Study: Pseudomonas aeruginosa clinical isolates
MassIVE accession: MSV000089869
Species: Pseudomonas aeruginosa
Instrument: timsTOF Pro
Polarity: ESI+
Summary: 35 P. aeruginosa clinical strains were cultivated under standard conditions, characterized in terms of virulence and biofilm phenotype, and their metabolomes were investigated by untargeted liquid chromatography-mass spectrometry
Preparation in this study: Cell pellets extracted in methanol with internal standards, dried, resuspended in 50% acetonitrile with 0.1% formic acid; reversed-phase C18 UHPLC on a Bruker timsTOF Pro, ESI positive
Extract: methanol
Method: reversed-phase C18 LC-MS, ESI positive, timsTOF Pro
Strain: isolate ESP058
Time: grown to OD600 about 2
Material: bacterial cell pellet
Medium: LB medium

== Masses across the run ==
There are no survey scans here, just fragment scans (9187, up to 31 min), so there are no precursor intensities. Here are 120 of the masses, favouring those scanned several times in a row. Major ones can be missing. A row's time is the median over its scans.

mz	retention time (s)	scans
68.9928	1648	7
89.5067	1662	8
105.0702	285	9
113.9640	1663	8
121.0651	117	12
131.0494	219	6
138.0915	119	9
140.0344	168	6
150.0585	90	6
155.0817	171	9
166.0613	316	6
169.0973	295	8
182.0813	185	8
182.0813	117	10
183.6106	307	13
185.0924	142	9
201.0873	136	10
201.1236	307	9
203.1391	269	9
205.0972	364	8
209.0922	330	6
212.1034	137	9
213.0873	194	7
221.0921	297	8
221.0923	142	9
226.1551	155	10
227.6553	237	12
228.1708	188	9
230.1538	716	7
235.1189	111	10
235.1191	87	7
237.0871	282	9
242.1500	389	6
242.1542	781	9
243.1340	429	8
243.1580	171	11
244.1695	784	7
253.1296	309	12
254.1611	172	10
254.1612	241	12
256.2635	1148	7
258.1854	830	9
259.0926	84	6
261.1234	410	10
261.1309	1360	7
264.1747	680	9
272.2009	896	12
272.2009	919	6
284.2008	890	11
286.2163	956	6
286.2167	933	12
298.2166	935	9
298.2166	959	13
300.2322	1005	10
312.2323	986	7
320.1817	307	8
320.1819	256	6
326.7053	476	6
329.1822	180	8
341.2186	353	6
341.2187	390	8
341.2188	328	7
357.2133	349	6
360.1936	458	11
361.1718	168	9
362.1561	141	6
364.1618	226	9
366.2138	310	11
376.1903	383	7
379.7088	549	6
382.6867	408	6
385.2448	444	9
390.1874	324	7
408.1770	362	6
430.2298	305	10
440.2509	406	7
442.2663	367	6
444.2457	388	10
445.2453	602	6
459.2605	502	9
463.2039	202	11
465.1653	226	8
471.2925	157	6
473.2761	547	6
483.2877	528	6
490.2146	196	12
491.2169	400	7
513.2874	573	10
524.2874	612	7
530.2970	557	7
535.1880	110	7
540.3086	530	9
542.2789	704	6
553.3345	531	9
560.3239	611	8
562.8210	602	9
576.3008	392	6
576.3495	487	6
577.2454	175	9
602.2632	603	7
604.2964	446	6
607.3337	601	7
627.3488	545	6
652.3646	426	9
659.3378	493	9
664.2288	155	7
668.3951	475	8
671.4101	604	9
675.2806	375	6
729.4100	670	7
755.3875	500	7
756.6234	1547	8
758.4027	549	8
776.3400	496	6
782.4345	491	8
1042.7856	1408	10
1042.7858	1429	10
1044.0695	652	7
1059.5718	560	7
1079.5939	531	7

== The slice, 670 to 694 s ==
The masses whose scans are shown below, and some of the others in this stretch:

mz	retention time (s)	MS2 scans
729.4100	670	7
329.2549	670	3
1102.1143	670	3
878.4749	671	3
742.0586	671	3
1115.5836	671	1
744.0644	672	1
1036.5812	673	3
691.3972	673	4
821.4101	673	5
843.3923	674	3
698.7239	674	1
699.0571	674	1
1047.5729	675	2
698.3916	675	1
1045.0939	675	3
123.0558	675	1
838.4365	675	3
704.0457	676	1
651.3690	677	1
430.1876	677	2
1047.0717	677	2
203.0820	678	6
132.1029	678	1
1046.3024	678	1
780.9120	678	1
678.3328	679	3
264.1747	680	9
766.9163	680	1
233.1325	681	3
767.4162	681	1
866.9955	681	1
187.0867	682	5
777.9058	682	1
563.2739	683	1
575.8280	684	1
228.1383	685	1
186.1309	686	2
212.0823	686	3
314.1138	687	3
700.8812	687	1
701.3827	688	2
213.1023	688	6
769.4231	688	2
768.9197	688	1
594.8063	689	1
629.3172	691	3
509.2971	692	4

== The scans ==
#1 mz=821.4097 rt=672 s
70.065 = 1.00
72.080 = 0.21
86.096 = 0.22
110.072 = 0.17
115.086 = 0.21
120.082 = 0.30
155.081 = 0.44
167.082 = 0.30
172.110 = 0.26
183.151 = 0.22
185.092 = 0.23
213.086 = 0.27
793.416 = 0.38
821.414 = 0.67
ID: Neutral losses: CO to 793.416. Low-mass fragments fit 115.086 C5H11N2O+, 86.096 C5H12N+, 70.065 C4H8N+. Possible markers: 86.096 (leucine or isoleucine immonium), 70.065 (proline immonium). Formula: undetermined. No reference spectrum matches.

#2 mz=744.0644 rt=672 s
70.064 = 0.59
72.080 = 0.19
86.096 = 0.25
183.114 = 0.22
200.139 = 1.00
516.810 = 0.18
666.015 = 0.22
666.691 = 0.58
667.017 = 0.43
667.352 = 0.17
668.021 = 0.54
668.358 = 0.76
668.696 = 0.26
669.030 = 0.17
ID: Low-mass fragments fit 86.096 C5H12N+, 72.080 C4H10N+. Possible markers: 86.096 (leucine or isoleucine immonium). Formula: undetermined. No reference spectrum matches.

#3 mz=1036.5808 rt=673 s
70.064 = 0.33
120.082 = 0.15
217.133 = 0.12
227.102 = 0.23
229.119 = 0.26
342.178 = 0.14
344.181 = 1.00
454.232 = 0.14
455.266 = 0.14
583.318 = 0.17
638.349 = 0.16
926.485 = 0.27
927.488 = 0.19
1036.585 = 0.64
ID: Low-mass fragments fit 120.082 C8H10N+. Possible markers: 120.082 (phenylalanine immonium). Formula: undetermined. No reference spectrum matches.

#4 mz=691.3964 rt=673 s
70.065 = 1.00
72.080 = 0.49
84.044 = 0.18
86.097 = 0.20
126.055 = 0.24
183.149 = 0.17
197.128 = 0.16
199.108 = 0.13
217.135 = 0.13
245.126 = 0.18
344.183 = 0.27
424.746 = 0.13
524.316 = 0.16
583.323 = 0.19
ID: Low-mass fragments fit 126.055 C6H8NO2+, 86.097 C5H12N+, 84.044 C4H6NO+, 72.080 C4H10N+, 70.065 C4H8N+. Possible markers: 86.097 (leucine or isoleucine immonium), 84.044 (glutamate or glutamine fragment), 70.065 (proline immonium). Formula: undetermined. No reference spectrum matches.

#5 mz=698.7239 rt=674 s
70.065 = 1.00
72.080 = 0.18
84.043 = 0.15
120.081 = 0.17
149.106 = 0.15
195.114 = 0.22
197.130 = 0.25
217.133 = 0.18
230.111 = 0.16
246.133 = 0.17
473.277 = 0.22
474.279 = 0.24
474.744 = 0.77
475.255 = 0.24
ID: Low-mass fragments fit 120.081 C8H10N+, 70.065 C4H8N+. Possible markers: 120.081 (phenylalanine immonium), 70.065 (proline immonium). Formula: undetermined. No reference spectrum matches.

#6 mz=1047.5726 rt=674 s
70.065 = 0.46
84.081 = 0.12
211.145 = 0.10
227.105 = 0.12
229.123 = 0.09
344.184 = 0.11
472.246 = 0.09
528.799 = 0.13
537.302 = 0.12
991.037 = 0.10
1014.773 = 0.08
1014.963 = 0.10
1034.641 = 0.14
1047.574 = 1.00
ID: Low-mass fragments fit 84.081 C5H10N+, 70.065 C4H8N+. Possible markers: 84.081 (lysine or pipecolate immonium), 70.065 (proline immonium). Formula: undetermined. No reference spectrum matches.

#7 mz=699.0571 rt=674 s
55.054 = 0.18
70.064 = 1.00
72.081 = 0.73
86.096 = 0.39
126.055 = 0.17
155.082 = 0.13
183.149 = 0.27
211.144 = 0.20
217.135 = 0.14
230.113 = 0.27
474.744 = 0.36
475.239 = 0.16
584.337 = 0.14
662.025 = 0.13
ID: Low-mass fragments fit 155.082 C7H11N2O2+, 126.055 C6H8NO2+, 86.096 C5H12N+, 72.081 C4H10N+, 70.064 C4H8N+, 55.054 C4H7+. Possible markers: 86.096 (leucine or isoleucine immonium), 70.064 (proline immonium). Formula: undetermined. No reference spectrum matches.

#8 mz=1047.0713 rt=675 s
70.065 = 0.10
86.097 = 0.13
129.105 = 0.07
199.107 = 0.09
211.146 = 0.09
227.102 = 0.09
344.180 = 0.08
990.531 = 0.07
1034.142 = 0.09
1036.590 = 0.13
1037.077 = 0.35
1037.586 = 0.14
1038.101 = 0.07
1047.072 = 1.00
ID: Low-mass fragments fit 86.097 C5H12N+, 70.065 C4H8N+. Possible markers: 86.097 (leucine or isoleucine immonium), 70.065 (proline immonium). Formula: undetermined. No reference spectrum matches.

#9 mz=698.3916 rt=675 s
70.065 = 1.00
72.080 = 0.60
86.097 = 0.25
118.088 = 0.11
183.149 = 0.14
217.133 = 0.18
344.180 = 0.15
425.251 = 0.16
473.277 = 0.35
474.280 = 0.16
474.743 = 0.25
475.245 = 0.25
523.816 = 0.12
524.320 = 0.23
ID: Low-mass fragments fit 86.097 C5H12N+, 72.080 C4H10N+, 70.065 C4H8N+. Possible markers: 86.097 (leucine or isoleucine immonium), 70.065 (proline immonium). Formula: undetermined. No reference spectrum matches.

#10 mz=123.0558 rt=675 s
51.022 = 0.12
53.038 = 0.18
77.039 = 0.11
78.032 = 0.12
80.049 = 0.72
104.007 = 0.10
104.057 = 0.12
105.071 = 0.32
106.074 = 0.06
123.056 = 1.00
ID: Likely Nicotinamide, NC(=O)c1cccnc1 (C6H6N2O, [M+H]+). Confidence 0.83. Class: Pyridines and derivatives. This scan alone may not settle the call.
Peaks: 123.056 C6H7N2O+ (precursor); 80.049 C5H6N+ loss of HNCO; 53.038 C4H5+ loss of C2H2N2O
Ranked candidates for C6H6N2O [M+H]+: Nicotinamide, NC(=O)c1cccnc1 (0.83); something else (0.17)

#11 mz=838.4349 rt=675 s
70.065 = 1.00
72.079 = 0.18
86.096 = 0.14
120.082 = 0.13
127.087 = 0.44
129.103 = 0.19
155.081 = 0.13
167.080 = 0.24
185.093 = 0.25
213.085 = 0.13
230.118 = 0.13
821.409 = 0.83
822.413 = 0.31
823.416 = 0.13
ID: Best ion formula, uncertain: C42H60N7O11+. Confidence 0.60.
Peaks: 821.409 C42H57N6O11+ loss of NH3; 230.118 C14H16NO2+; 185.093 C8H13N2O3+; 167.080 C6H9N5O+•; 155.081 C7H11N2O2+; 129.103 C6H13N2O+; 127.087 C6H11N2O+; 86.096 C5H12N+; 70.065 C4H8N+

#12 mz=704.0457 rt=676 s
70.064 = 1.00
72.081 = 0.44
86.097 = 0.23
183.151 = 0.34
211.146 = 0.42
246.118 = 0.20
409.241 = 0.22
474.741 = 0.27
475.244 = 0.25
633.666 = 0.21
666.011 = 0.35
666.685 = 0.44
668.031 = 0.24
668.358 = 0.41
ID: Low-mass fragments fit 86.097 C5H12N+, 72.081 C4H10N+. Possible markers: 86.097 (leucine or isoleucine immonium). Formula: undetermined. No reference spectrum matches.

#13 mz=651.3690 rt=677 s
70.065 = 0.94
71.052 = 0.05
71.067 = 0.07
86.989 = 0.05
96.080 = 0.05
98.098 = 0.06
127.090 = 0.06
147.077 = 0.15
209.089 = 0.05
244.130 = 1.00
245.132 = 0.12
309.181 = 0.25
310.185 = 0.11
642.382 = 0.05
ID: Best ion formula, uncertain: C31H51N6O9+. Confidence 0.77.
Peaks: 309.181 C16H25N2O4+; 244.130 C10H18N3O4+; 147.077 C5H11N2O3+; 96.080 C6H10N+; 70.065 C4H8N+

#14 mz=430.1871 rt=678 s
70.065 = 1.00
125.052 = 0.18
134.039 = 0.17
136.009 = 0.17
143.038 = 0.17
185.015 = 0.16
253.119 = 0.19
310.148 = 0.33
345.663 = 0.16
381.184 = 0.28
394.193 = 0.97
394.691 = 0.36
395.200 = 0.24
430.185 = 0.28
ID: Low-mass fragments fit 70.065 C4H8N+. Possible markers: 70.065 (proline immonium). Formula: undetermined. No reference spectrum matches.

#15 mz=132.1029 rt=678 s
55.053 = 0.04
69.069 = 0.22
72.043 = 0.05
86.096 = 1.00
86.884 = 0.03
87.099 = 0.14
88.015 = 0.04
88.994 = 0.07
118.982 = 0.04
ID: Neutral losses: CH2O2 to 86.096. Low-mass fragments fit 86.096 C5H12N+, 69.069 C5H9+. Possible markers: 86.096 (leucine or isoleucine immonium). Formula: undetermined. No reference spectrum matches.

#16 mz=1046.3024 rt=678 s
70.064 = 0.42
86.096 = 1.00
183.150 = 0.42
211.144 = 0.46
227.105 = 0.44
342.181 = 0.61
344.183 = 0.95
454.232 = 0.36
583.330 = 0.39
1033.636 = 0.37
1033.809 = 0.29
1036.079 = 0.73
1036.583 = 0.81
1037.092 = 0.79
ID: Low-mass fragments fit 86.096 C5H12N+. Possible markers: 86.096 (leucine or isoleucine immonium). Formula: undetermined. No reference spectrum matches.

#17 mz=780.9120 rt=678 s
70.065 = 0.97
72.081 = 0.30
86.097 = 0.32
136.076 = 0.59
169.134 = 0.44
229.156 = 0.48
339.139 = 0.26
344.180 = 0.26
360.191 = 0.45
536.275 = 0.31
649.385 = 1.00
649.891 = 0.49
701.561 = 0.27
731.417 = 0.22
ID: Low-mass fragments fit 169.134 C9H17N2O+, 136.076 C8H10NO+, 86.097 C5H12N+, 72.081 C4H10N+, 70.065 C4H8N+. Possible markers: 136.076 (tyrosine immonium), 86.097 (leucine or isoleucine immonium), 70.065 (proline immonium). Formula: undetermined. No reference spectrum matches.

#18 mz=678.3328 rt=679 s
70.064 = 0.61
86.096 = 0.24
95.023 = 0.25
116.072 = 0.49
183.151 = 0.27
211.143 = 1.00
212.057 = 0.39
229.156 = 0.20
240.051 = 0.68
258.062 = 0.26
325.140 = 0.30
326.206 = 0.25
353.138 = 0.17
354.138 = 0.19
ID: Low-mass fragments fit 95.023 C4H3N2O+, 86.096 C5H12N+. Possible markers: 86.096 (leucine or isoleucine immonium). Formula: undetermined. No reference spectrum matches.

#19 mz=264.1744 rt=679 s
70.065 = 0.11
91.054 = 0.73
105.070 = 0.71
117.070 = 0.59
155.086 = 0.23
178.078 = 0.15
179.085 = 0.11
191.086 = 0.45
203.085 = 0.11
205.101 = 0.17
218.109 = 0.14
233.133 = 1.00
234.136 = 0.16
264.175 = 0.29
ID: Neutral formula C19H21N ([M+H]+); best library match Nortriptyline, SMILES CNCCC=C1c2ccccc2CCc2ccccc21. Compound class: Dibenzocycloheptenes.
Peaks: 264.175 C19H22N+ (precursor); 233.133 C18H17+ loss of CH5N; 218.109 C17H14+•; 205.101 C16H13+ (piece *C=C1c2ccccc2CCc2ccccc21); 191.086 C15H11+ loss of C4H11N; 179.085 C14H11+ loss of C5H11N; 178.078 C14H10+•; 155.086 C12H11+ loss of C7H11N; 117.070 C9H9+ loss of C10H13N; 105.070 C8H9+ loss of C11H13N; 91.054 C7H7+ benzyl/tropylium; 70.065 C4H8N+ loss of C15H14

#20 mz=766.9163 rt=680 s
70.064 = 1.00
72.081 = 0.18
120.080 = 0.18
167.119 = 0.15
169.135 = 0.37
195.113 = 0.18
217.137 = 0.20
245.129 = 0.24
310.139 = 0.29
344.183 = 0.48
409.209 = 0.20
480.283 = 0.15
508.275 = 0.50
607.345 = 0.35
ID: Low-mass fragments fit 120.080 C8H10N+, 72.081 C4H10N+, 70.064 C4H8N+. Possible markers: 120.080 (phenylalanine immonium), 70.064 (proline immonium). Formula: undetermined. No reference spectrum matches.

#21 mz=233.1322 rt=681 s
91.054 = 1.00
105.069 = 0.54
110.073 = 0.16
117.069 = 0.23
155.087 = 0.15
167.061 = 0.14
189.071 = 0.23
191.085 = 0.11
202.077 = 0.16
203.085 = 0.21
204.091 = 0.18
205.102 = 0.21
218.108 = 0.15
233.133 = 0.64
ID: Ion formula C18H17+; adduct and structure open. Confidence 1.00.
Peaks: 233.133 C18H17+ (precursor); 205.102 C16H13+ loss of C2H4; 203.085 C16H11+ loss of C2H6; 191.085 C15H11+ loss of C3H6; 189.071 C15H9+ loss of C3H8; 155.087 C12H11+ loss of C6H6; 117.069 C9H9+ loss of C9H8; 105.069 C8H9+ loss of C10H8; 91.054 C7H7+ loss of C11H10
Ranked candidates: C=CC=C1c2ccccc2CCc2ccccc21 as [M+H]+ (0.11); OCCC=C1c2ccccc2CCc2ccccc21 as [M+H-H2O]+ (0.03); something else (0.86)

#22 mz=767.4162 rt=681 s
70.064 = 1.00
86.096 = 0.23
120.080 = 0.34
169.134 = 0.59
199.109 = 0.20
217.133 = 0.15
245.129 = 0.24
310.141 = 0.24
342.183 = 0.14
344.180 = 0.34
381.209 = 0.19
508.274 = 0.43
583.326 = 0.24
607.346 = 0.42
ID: Low-mass fragments fit 169.134 C9H17N2O+, 120.080 C8H10N+, 86.096 C5H12N+, 70.064 C4H8N+. Possible markers: 120.080 (phenylalanine immonium), 86.096 (leucine or isoleucine immonium), 70.064 (proline immonium). Formula: undetermined. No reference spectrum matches.

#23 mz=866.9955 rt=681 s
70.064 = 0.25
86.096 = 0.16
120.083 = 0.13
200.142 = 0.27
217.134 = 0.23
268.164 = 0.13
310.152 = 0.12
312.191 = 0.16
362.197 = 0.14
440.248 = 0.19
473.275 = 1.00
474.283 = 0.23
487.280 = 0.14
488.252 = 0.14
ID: Low-mass fragments fit 86.096 C5H12N+. Possible markers: 86.096 (leucine or isoleucine immonium). Formula: undetermined. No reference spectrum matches.

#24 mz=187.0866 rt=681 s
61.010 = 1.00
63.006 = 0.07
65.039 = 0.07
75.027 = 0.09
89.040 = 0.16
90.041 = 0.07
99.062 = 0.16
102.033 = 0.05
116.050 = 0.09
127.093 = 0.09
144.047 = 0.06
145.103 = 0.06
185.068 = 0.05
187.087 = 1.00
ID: Best ion formula, uncertain: C11H11N2O+. Some main peaks are unassigned, so the spectrum may be mixed.

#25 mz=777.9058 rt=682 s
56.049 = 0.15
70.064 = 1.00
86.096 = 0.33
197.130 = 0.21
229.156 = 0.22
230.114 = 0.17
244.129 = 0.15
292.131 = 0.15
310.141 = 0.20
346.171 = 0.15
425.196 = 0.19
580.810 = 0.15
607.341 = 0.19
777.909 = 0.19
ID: Low-mass fragments fit 86.096 C5H12N+, 70.064 C4H8N+, 56.049 C3H6N+. Possible markers: 86.096 (leucine or isoleucine immonium), 70.064 (proline immonium). Formula: undetermined. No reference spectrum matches.

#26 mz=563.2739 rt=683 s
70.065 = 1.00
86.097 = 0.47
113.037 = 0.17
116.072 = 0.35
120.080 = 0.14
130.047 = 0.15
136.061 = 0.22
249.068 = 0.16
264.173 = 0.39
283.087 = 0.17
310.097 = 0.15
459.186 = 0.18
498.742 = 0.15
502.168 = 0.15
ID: Low-mass fragments fit 86.097 C5H12N+, 70.065 C4H8N+. Possible markers: 86.097 (leucine or isoleucine immonium), 70.065 (proline immonium). Formula: undetermined. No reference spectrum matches.

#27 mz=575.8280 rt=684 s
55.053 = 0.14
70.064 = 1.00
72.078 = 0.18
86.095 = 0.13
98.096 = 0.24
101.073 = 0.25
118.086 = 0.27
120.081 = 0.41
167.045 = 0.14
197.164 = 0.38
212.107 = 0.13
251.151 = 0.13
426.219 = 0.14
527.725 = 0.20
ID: Low-mass fragments fit 120.081 C8H10N+, 118.086 C5H12NO2+, 98.096 C6H12N+. Possible markers: 120.081 (phenylalanine immonium). Formula: undetermined. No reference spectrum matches.

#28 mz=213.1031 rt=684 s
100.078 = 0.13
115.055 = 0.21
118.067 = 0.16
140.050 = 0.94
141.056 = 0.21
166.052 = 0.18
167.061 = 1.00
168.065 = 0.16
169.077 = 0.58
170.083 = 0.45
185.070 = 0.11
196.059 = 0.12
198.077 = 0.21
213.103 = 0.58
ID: Likely formula C13H12N2O ([M+H]+, ion C13H13N2O+). This scan alone may not settle the call. Confidence 0.88.
Peaks: 213.103 C13H13N2O+ (precursor); 185.070 C11H9N2O+ loss of C2H4; 170.083 C11H10N2+•; 169.077 C11H9N2+ loss of C2H4O; 167.061 C11H7N2+ loss of C2H6O; 166.052 C11H6N2+•; 140.050 C10H6N+ loss of C3H7NO; 115.055 C9H7+ loss of C4H6N2O
Ranked candidates for C13H12N2O [M+H]+: Harmine, COc1ccc2c(c1)[nH]c1c(C)nccc12 (0.31); 6-Methoxyharman, COc1ccc2[nH]c3c(C)nccc3c2c1 (0.07); something else (0.62)

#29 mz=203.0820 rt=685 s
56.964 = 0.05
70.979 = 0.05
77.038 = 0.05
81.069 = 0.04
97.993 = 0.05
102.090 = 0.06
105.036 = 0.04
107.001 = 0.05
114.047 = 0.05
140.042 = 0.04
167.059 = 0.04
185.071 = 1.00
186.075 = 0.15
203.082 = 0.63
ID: Tentatively Vasicinone, O=c1c2ccccc2nc2n1CCC2O (C11H10N2O2, [M+H]+). Confidence 0.61.
Peaks: 203.082 C11H11N2O2+ (precursor); 185.071 C11H9N2O+ loss of H2O; 77.038 C6H5+ loss of C5H6N2O2
Ranked candidates for C11H10N2O2 [M+H]+: Vasicinone, O=c1c2ccccc2nc2n1CCC2O (0.61); something else (0.39)

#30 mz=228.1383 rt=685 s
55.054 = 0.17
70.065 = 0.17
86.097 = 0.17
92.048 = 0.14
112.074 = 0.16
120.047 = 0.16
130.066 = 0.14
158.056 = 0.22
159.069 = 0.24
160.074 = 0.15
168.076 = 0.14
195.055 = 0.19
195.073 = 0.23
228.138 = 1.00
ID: Best ion formula, uncertain: C15H18NO+.

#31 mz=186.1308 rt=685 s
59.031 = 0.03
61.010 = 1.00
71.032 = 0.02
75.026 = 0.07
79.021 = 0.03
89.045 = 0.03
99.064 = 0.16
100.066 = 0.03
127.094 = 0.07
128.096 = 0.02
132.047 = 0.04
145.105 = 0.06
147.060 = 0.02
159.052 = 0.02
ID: Ranked ion formulas (unconfirmed): C10H20NS+, score 0.12. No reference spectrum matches.

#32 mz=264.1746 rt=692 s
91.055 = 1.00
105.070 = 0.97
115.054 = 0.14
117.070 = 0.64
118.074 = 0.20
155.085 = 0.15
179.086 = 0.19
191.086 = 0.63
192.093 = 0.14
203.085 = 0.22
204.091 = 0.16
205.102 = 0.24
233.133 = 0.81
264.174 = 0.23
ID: Ion formula C19H22N+; adduct and structure open. Confidence 1.00.
Peaks: 264.174 C19H22N+ (precursor); 233.133 C18H17+ loss of CH5N; 205.102 C16H13+ loss of C3H9N; 192.093 C15H12+•; 191.086 C15H11+ loss of C4H11N; 179.086 C14H11+ loss of C5H11N; 155.085 C12H11+ loss of C7H11N; 117.070 C9H9+ loss of C10H13N; 115.054 C9H7+ loss of C10H15N; 105.070 C8H9+ loss of C11H13N; 91.055 C7H7+ loss of C12H15N

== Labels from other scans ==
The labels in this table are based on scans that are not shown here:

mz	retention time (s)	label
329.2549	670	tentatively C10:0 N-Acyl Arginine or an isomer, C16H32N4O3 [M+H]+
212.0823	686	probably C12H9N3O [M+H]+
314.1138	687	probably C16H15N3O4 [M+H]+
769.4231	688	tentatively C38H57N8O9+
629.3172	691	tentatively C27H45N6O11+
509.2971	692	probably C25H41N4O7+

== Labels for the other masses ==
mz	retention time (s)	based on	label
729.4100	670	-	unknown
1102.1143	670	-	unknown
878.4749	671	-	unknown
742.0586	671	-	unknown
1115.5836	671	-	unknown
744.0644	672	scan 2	unknown
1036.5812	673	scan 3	unknown
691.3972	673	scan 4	unknown
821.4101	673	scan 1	unknown
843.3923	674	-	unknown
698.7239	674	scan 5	unknown
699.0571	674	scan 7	unknown
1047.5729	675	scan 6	unknown
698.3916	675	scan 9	unknown
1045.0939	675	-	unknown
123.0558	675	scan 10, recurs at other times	likely Nicotinamide, C6H6N2O [M+H]+ (perhaps background, or a peak's tail)
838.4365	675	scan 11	tentatively C42H60N7O11+
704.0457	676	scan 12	unknown
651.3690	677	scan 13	tentatively C31H51N6O9+
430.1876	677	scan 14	unknown
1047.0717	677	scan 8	unknown
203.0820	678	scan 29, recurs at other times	tentatively Vasicinone, C11H10N2O2 [M+H]+ (perhaps background, or a peak's tail)
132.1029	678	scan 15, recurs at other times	unknown (perhaps background, or a peak's tail)
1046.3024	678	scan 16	unknown
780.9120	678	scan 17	unknown
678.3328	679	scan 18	unknown
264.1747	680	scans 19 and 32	putatively Nortriptyline, C19H21N [M+H]+
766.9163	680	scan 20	unknown
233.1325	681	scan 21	C18H17+
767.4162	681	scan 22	unknown
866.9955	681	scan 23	unknown
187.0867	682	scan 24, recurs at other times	tentatively C11H11N2O+ (the spectrum may be mixed) (perhaps background, or a peak's tail)
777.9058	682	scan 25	unknown
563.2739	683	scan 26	unknown
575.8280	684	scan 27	unknown
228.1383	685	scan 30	tentatively C15H18NO+
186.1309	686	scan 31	unknown
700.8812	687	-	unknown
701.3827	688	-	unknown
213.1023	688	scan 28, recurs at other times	probably C13H12N2O [M+H]+ (perhaps background, or a peak's tail)
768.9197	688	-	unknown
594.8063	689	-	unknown